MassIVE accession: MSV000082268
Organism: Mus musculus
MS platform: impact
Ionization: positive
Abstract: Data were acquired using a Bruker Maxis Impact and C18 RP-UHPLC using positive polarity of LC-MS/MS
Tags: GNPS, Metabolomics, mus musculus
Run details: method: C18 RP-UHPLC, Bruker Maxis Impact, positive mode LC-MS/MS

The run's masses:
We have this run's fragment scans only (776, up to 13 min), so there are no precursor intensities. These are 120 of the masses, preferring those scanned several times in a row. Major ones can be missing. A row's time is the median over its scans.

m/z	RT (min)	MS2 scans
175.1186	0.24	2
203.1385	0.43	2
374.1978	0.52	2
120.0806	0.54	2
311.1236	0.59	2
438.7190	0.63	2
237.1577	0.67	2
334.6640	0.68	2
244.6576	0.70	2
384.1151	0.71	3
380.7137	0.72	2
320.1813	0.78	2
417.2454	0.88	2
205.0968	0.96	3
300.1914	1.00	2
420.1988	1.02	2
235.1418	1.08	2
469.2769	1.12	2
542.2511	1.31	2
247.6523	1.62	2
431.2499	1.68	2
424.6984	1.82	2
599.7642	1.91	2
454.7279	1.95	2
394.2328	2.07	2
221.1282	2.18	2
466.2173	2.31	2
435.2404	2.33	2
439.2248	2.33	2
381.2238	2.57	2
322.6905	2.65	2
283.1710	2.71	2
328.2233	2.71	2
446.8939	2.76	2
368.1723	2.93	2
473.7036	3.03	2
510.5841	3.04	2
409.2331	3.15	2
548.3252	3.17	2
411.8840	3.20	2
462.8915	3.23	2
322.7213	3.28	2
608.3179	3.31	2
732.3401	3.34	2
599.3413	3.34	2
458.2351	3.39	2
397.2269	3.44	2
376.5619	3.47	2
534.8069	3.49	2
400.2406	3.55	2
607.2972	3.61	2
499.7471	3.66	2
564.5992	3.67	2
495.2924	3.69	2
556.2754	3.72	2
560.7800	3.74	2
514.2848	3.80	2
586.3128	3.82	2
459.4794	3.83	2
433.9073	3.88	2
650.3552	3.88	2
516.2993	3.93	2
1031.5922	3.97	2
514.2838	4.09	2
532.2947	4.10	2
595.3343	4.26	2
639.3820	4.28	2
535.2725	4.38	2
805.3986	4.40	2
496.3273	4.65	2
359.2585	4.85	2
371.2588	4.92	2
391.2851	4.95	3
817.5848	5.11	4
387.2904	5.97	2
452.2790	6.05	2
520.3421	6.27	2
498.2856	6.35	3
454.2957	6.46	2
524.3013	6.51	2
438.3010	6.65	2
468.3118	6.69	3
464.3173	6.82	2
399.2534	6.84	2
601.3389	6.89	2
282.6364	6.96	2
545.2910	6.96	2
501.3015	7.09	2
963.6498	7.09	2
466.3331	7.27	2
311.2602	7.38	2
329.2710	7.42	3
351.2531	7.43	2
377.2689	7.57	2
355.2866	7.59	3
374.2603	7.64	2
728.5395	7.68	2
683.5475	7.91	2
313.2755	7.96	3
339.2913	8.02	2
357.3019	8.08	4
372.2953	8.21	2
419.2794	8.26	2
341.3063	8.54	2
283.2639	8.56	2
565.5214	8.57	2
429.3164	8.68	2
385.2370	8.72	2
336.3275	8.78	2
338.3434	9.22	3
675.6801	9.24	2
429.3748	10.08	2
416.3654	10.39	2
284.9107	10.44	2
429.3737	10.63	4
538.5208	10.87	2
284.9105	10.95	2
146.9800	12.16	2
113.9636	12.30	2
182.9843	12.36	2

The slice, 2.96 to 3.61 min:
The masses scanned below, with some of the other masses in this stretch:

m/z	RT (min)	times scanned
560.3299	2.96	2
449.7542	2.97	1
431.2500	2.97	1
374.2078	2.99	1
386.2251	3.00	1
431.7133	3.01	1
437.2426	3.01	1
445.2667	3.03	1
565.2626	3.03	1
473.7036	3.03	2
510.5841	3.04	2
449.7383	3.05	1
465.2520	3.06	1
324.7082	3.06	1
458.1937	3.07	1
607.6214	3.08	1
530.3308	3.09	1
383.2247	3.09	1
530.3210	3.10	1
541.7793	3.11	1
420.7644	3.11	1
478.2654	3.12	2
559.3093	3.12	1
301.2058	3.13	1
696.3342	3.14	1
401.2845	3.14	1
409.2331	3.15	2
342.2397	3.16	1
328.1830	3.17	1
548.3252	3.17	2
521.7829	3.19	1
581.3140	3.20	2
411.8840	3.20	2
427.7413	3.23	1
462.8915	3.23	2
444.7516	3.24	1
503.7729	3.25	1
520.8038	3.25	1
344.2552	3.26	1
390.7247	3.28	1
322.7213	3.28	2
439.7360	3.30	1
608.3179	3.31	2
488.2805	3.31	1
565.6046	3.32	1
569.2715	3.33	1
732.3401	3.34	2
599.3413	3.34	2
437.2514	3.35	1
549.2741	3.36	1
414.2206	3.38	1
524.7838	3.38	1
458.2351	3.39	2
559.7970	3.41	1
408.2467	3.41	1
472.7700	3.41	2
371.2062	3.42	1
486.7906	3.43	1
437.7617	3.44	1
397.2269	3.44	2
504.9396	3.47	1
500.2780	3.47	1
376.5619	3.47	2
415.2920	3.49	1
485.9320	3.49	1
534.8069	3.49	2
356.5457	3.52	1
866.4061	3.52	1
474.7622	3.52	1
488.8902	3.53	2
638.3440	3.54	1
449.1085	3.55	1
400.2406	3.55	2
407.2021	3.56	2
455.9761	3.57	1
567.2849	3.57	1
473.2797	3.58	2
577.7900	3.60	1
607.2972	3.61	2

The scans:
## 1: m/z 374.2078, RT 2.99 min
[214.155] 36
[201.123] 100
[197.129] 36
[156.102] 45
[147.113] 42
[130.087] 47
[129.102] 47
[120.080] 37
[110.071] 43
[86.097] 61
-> Ion formula probably C20H28N3O4+. Another ion of the same compound would help confirm this.
Assigned peaks: 86.097 C5H12N+; 110.071 C5H8N3+; 130.087 C6H12NO2+; 147.113 C6H15N2O2+; 156.102 C8H14NO2+; 197.129 C10H17N2O2+; 201.123 C9H17N2O3+; 214.155 C10H20N3O2+

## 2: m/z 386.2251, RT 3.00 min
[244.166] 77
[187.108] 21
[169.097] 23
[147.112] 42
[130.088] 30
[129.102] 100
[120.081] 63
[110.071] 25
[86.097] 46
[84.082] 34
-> Small ions: 147.112 C6H15N2O2+, 130.088 C6H12NO2+, 86.097 C5H12N+, 84.082 C5H10N+. No confident formula. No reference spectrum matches.

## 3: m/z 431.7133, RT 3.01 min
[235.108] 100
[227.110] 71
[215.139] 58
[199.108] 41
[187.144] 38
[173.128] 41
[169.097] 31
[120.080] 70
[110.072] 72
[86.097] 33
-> Small ions: 86.097 C5H12N+. No confident formula. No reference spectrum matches.

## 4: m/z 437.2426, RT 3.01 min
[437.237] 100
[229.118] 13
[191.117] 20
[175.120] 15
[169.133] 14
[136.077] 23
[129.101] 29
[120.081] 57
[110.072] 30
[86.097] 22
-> Small ions: 86.097 C5H12N+. Tentative formulas, best first: C26H33N2O4+ 0.13. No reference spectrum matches.

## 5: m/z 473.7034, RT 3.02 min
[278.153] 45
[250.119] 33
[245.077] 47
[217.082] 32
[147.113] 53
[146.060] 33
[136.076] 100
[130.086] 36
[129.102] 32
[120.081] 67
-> No confident formula. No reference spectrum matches.

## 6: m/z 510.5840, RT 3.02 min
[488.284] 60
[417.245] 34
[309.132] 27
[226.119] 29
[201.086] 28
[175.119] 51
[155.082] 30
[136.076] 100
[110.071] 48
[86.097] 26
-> Small ions: 86.097 C5H12N+. No confident formula. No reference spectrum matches.

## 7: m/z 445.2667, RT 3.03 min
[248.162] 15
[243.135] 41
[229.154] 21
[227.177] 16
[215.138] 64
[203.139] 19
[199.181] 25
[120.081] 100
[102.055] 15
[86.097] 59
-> Ion C20H37N4O7+, likely [M+H]+ of C20H36N4O7; structure open.
Assigned peaks: 86.097 C5H12N+; 102.055 C4H8NO2+; 199.181 C11H23N2O+; 203.139 C9H19N2O3+; 215.138 C10H19N2O3+; 227.177 C12H23N2O2+; 229.154 C11H21N2O3+; 243.135 C11H19N2O4+

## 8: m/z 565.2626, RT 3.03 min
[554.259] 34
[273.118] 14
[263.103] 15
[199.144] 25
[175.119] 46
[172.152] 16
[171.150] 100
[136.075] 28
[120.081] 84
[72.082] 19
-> Small ions: 72.082 C4H10N+. No confident formula. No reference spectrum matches.

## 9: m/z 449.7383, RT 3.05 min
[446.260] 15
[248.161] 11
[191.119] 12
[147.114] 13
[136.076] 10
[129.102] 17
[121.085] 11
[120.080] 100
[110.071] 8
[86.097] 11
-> Small ions: 86.097 C5H12N+. No confident formula. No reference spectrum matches.

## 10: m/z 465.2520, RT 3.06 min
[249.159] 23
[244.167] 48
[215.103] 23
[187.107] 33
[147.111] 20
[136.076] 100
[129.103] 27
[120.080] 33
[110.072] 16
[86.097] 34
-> Small ions: 147.111 C6H15N2O2+, 86.097 C5H12N+. Tentative formulas, best first: C26H33N4O4+ 0.13. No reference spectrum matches.

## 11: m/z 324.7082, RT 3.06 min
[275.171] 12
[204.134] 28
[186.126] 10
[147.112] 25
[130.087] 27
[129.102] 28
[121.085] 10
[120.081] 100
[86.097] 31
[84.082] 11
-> Small ions: 86.097 C5H12N+, 84.082 C5H10N+. No confident formula. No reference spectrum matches.

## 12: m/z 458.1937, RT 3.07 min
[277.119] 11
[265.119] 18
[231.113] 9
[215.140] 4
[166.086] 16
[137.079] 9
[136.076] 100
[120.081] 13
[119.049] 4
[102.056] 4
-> [M+H]+ of C23H27N3O7; a weak lead is Tyr-Glu-Phe, NC(Cc1ccc(O)cc1)C(=O)NC(CCC(=O)O)C(=O)NC(Cc1ccccc1)C(=O)O or something close to it.
Assigned peaks: 102.056 C4H8NO2+; 136.076 C8H10NO+; 166.086 C9H12NO2+; 215.140 C10H19N2O3+; 231.113 C13H15N2O2+; 265.119 C13H17N2O4+; 277.119 C14H17N2O4+

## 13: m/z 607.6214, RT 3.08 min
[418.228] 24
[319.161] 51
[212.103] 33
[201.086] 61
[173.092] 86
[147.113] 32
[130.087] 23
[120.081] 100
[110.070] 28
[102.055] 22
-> Small ions: 102.055 C4H8NO2+. No confident formula. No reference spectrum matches.

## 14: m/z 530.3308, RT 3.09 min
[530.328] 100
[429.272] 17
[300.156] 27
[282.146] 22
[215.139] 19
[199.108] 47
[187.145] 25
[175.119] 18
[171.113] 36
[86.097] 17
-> Ion formula probably C23H44N7O7+. A better scan would help confirm this.
Assigned peaks: 86.097 C5H12N+; 171.113 C8H15N2O2+; 175.119 C6H15N4O2+; 187.145 C9H19N2O2+; 199.108 C9H15N2O3+; 215.139 C10H19N2O3+; 300.156 C13H22N3O5+; 429.272 C20H37N4O6+; 530.328 C23H44N7O7+ precursor

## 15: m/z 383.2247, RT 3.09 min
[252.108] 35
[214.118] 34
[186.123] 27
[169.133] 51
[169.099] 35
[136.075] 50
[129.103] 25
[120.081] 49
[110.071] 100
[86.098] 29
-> Small ions: 86.098 C5H12N+. No confident formula. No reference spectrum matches.

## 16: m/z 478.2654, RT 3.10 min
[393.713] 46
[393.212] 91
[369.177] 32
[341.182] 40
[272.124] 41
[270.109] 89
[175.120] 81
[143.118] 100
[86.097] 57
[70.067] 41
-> Ion C21H37N5NaO6+, likely [M+Na]+ of C21H37N5O6; structure open. Another ion of the same compound would help confirm this.
Assigned peaks: 70.067 C4H8N+; 86.097 C5H12N+; 143.118 C7H15N2O+

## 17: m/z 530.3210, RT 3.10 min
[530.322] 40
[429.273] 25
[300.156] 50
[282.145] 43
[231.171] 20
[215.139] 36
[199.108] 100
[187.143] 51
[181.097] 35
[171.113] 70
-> Ion C24H44N5O8+, likely [M+H]+ of C24H43N5O8; structure open. A better scan would help confirm this.
Candidates for C24H43N5O8 [M+H]+, with the chance of each: 0.05 CC(C)CC(NC(=O)C(NC(=O)C1CCCN1C(=O)C(N)C(C)O)C(C)O)C(=O)NC(C(=O)O)C(C)C (in silico); 0.05 CCC(C)C(NC(=O)C(NC(=O)C1CCCN1C(=O)C(N)C(C)O)C(C)O)C(=O)NC(C(=O)O)C(C)C (in silico); 0.90 other
Assigned peaks: 171.113 C8H15N2O2+; 181.097 C9H13N2O2+; 187.143 C9H19N2O2+; 199.108 C9H15N2O3+; 215.139 C10H19N2O3+; 231.171 C11H23N2O3+; 282.145 C13H20N3O4+; 300.156 C13H22N3O5+; 429.273 C20H37N4O6+; 530.322 C24H44N5O8+ precursor

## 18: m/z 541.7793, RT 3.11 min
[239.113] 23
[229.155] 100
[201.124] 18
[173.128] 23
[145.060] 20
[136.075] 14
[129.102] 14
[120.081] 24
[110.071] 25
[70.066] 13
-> Small ions: 70.066 C4H8N+. No confident formula. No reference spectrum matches.

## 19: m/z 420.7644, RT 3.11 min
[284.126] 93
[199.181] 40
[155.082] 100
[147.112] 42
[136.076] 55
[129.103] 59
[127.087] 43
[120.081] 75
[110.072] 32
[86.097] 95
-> Small ions: 86.097 C5H12N+. No confident formula. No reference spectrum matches.

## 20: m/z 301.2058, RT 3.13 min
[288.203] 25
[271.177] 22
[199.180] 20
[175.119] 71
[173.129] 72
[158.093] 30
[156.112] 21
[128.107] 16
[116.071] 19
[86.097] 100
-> Small ions: 86.097 C5H12N+. No confident formula. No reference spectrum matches.

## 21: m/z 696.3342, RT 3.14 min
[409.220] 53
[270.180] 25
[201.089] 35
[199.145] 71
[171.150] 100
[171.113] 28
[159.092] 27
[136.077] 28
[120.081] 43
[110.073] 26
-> No confident formula. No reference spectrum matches.

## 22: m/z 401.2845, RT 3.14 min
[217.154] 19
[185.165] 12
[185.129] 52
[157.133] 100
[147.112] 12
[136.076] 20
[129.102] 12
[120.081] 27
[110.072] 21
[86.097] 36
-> Small ions: 86.097 C5H12N+. Tentative formulas, best first: C21H41N2O3S+ 0.18. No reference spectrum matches.

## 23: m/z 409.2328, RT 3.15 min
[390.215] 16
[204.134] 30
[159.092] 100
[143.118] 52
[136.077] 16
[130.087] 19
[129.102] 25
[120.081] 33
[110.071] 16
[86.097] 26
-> Ion formula probably C17H29N8O4+. The call may need more than this one scan.
Assigned peaks: 86.097 C5H12N+; 110.071 C5H8N3+; 130.087 C6H12NO2+; 136.077 C8H10NO+; 143.118 C7H15N2O+; 159.092 C10H11N2+; 204.134 C8H18N3O3+

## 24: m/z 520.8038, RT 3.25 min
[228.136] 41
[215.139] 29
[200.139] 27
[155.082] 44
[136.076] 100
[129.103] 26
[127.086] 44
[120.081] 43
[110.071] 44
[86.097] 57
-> Small ions: 86.097 C5H12N+. No confident formula. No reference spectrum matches.

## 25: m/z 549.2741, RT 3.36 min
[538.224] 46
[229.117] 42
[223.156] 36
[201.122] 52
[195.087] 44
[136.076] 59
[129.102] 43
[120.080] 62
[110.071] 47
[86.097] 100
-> Small ions: 86.097 C5H12N+. Tentative formulas, best first: C33H38N2NaO4+ 0.30. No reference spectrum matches.

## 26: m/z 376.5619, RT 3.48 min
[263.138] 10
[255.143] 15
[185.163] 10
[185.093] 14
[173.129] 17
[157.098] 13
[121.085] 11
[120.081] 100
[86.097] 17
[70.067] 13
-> Small ions: 86.097 C5H12N+, 70.067 C4H8N+. No confident formula. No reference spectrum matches.

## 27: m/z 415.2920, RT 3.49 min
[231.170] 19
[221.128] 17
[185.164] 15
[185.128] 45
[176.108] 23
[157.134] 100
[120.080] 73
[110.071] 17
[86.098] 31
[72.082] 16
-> Ion formula probably C20H39N4O5+.
Assigned peaks: 72.082 C4H10N+; 86.098 C5H12N+; 110.071 C5H8N3+; 157.134 C8H17N2O+; 176.108 C11H14NO+; 185.128 C9H17N2O2+; 185.164 C10H21N2O+; 221.128 C12H17N2O2+; 231.170 C11H23N2O3+

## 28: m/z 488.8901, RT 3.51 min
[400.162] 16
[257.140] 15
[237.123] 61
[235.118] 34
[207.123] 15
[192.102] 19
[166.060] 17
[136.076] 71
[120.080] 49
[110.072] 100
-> No confident formula. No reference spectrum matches.

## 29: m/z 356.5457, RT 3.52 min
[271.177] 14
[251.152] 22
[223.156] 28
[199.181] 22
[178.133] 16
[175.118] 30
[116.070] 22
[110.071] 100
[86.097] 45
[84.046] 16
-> Small ions: 116.070 C5H10NO2+, 86.097 C5H12N+, 84.046 C4H6NO+. No confident formula. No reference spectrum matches.

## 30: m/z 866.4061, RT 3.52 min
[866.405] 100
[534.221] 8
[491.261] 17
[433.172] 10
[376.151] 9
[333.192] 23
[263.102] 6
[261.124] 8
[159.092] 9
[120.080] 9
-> Ion formula probably C41H56N9O12+.
Assigned peaks: 159.092 C10H11N2+; 866.405 C41H56N9O12+ precursor

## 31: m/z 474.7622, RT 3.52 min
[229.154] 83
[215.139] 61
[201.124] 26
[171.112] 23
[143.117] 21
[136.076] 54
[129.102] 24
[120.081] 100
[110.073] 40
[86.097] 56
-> Small ions: 86.097 C5H12N+. No confident formula. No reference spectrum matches.

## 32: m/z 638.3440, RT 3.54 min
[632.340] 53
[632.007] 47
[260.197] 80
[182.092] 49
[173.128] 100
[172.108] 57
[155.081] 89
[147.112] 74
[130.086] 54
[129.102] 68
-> No confident formula. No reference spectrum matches.

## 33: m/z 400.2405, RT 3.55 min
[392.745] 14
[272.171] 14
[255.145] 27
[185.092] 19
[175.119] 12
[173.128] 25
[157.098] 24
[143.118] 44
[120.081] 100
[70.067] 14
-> Small ions: 70.067 C4H8N+. No confident formula. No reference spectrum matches.

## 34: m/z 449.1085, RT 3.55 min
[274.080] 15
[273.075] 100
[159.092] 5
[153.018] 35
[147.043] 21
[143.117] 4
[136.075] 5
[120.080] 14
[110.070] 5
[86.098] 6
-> Neutral losses: C6H8O6 to 273.075. Small ions: 86.098 C5H12N+. No confident formula. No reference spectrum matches.

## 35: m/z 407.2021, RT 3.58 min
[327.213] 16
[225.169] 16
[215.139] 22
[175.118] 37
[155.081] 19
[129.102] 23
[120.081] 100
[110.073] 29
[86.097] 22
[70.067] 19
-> Small ions: 86.097 C5H12N+, 70.067 C4H8N+. No confident formula. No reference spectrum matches.

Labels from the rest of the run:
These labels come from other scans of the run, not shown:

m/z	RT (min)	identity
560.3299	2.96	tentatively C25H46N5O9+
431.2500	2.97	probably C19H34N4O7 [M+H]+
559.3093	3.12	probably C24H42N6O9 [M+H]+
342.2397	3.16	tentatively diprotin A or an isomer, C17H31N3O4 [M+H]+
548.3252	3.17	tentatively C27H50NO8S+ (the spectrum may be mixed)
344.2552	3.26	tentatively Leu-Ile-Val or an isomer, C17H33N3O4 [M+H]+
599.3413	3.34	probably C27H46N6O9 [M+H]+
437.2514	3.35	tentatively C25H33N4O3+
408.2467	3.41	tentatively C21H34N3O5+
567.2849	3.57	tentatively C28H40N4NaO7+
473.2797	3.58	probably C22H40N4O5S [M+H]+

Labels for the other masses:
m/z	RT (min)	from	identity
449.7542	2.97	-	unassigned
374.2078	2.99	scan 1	tentatively C20H28N3O4+
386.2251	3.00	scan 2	unassigned
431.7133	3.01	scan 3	unassigned
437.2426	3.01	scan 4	unassigned
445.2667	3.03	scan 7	probably C20H36N4O7 [M+H]+
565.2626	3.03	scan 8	unassigned
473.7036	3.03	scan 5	unassigned
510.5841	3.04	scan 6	unassigned
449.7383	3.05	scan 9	unassigned
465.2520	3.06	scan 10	unassigned
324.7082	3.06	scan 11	unassigned
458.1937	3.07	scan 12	tentatively Tyr-Glu-Phe or an isomer, C23H27N3O7 [M+H]+
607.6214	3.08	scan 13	unassigned
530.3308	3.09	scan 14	tentatively C23H44N7O7+
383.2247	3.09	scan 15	unassigned
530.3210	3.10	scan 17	probably C24H43N5O8 [M+H]+
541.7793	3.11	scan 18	unassigned
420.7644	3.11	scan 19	unassigned
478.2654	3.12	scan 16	probably C21H37N5O6 [M+Na]+
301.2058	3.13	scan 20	unassigned
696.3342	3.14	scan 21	unassigned
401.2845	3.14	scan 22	unassigned
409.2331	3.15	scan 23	tentatively C17H29N8O4+
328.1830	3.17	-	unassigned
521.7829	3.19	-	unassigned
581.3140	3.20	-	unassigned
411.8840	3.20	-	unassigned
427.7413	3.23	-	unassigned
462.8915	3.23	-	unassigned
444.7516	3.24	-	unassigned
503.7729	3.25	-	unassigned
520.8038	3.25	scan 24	unassigned
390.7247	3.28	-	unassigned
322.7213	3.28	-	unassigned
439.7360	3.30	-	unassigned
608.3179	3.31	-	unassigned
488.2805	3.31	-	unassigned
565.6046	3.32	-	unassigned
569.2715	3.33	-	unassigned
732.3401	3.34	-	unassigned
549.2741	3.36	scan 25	unassigned
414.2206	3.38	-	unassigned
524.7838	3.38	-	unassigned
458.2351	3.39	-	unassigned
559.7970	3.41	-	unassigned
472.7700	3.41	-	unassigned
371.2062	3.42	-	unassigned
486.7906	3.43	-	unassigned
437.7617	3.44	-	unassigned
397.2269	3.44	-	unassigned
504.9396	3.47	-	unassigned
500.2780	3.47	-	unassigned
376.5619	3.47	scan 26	unassigned
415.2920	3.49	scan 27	tentatively C20H39N4O5+
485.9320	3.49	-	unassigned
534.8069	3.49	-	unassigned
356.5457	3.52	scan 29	unassigned
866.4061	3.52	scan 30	tentatively C41H56N9O12+
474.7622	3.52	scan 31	unassigned
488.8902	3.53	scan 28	unassigned
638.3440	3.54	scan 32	unassigned
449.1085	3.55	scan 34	unassigned
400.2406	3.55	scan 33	unassigned
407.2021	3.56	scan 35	unassigned
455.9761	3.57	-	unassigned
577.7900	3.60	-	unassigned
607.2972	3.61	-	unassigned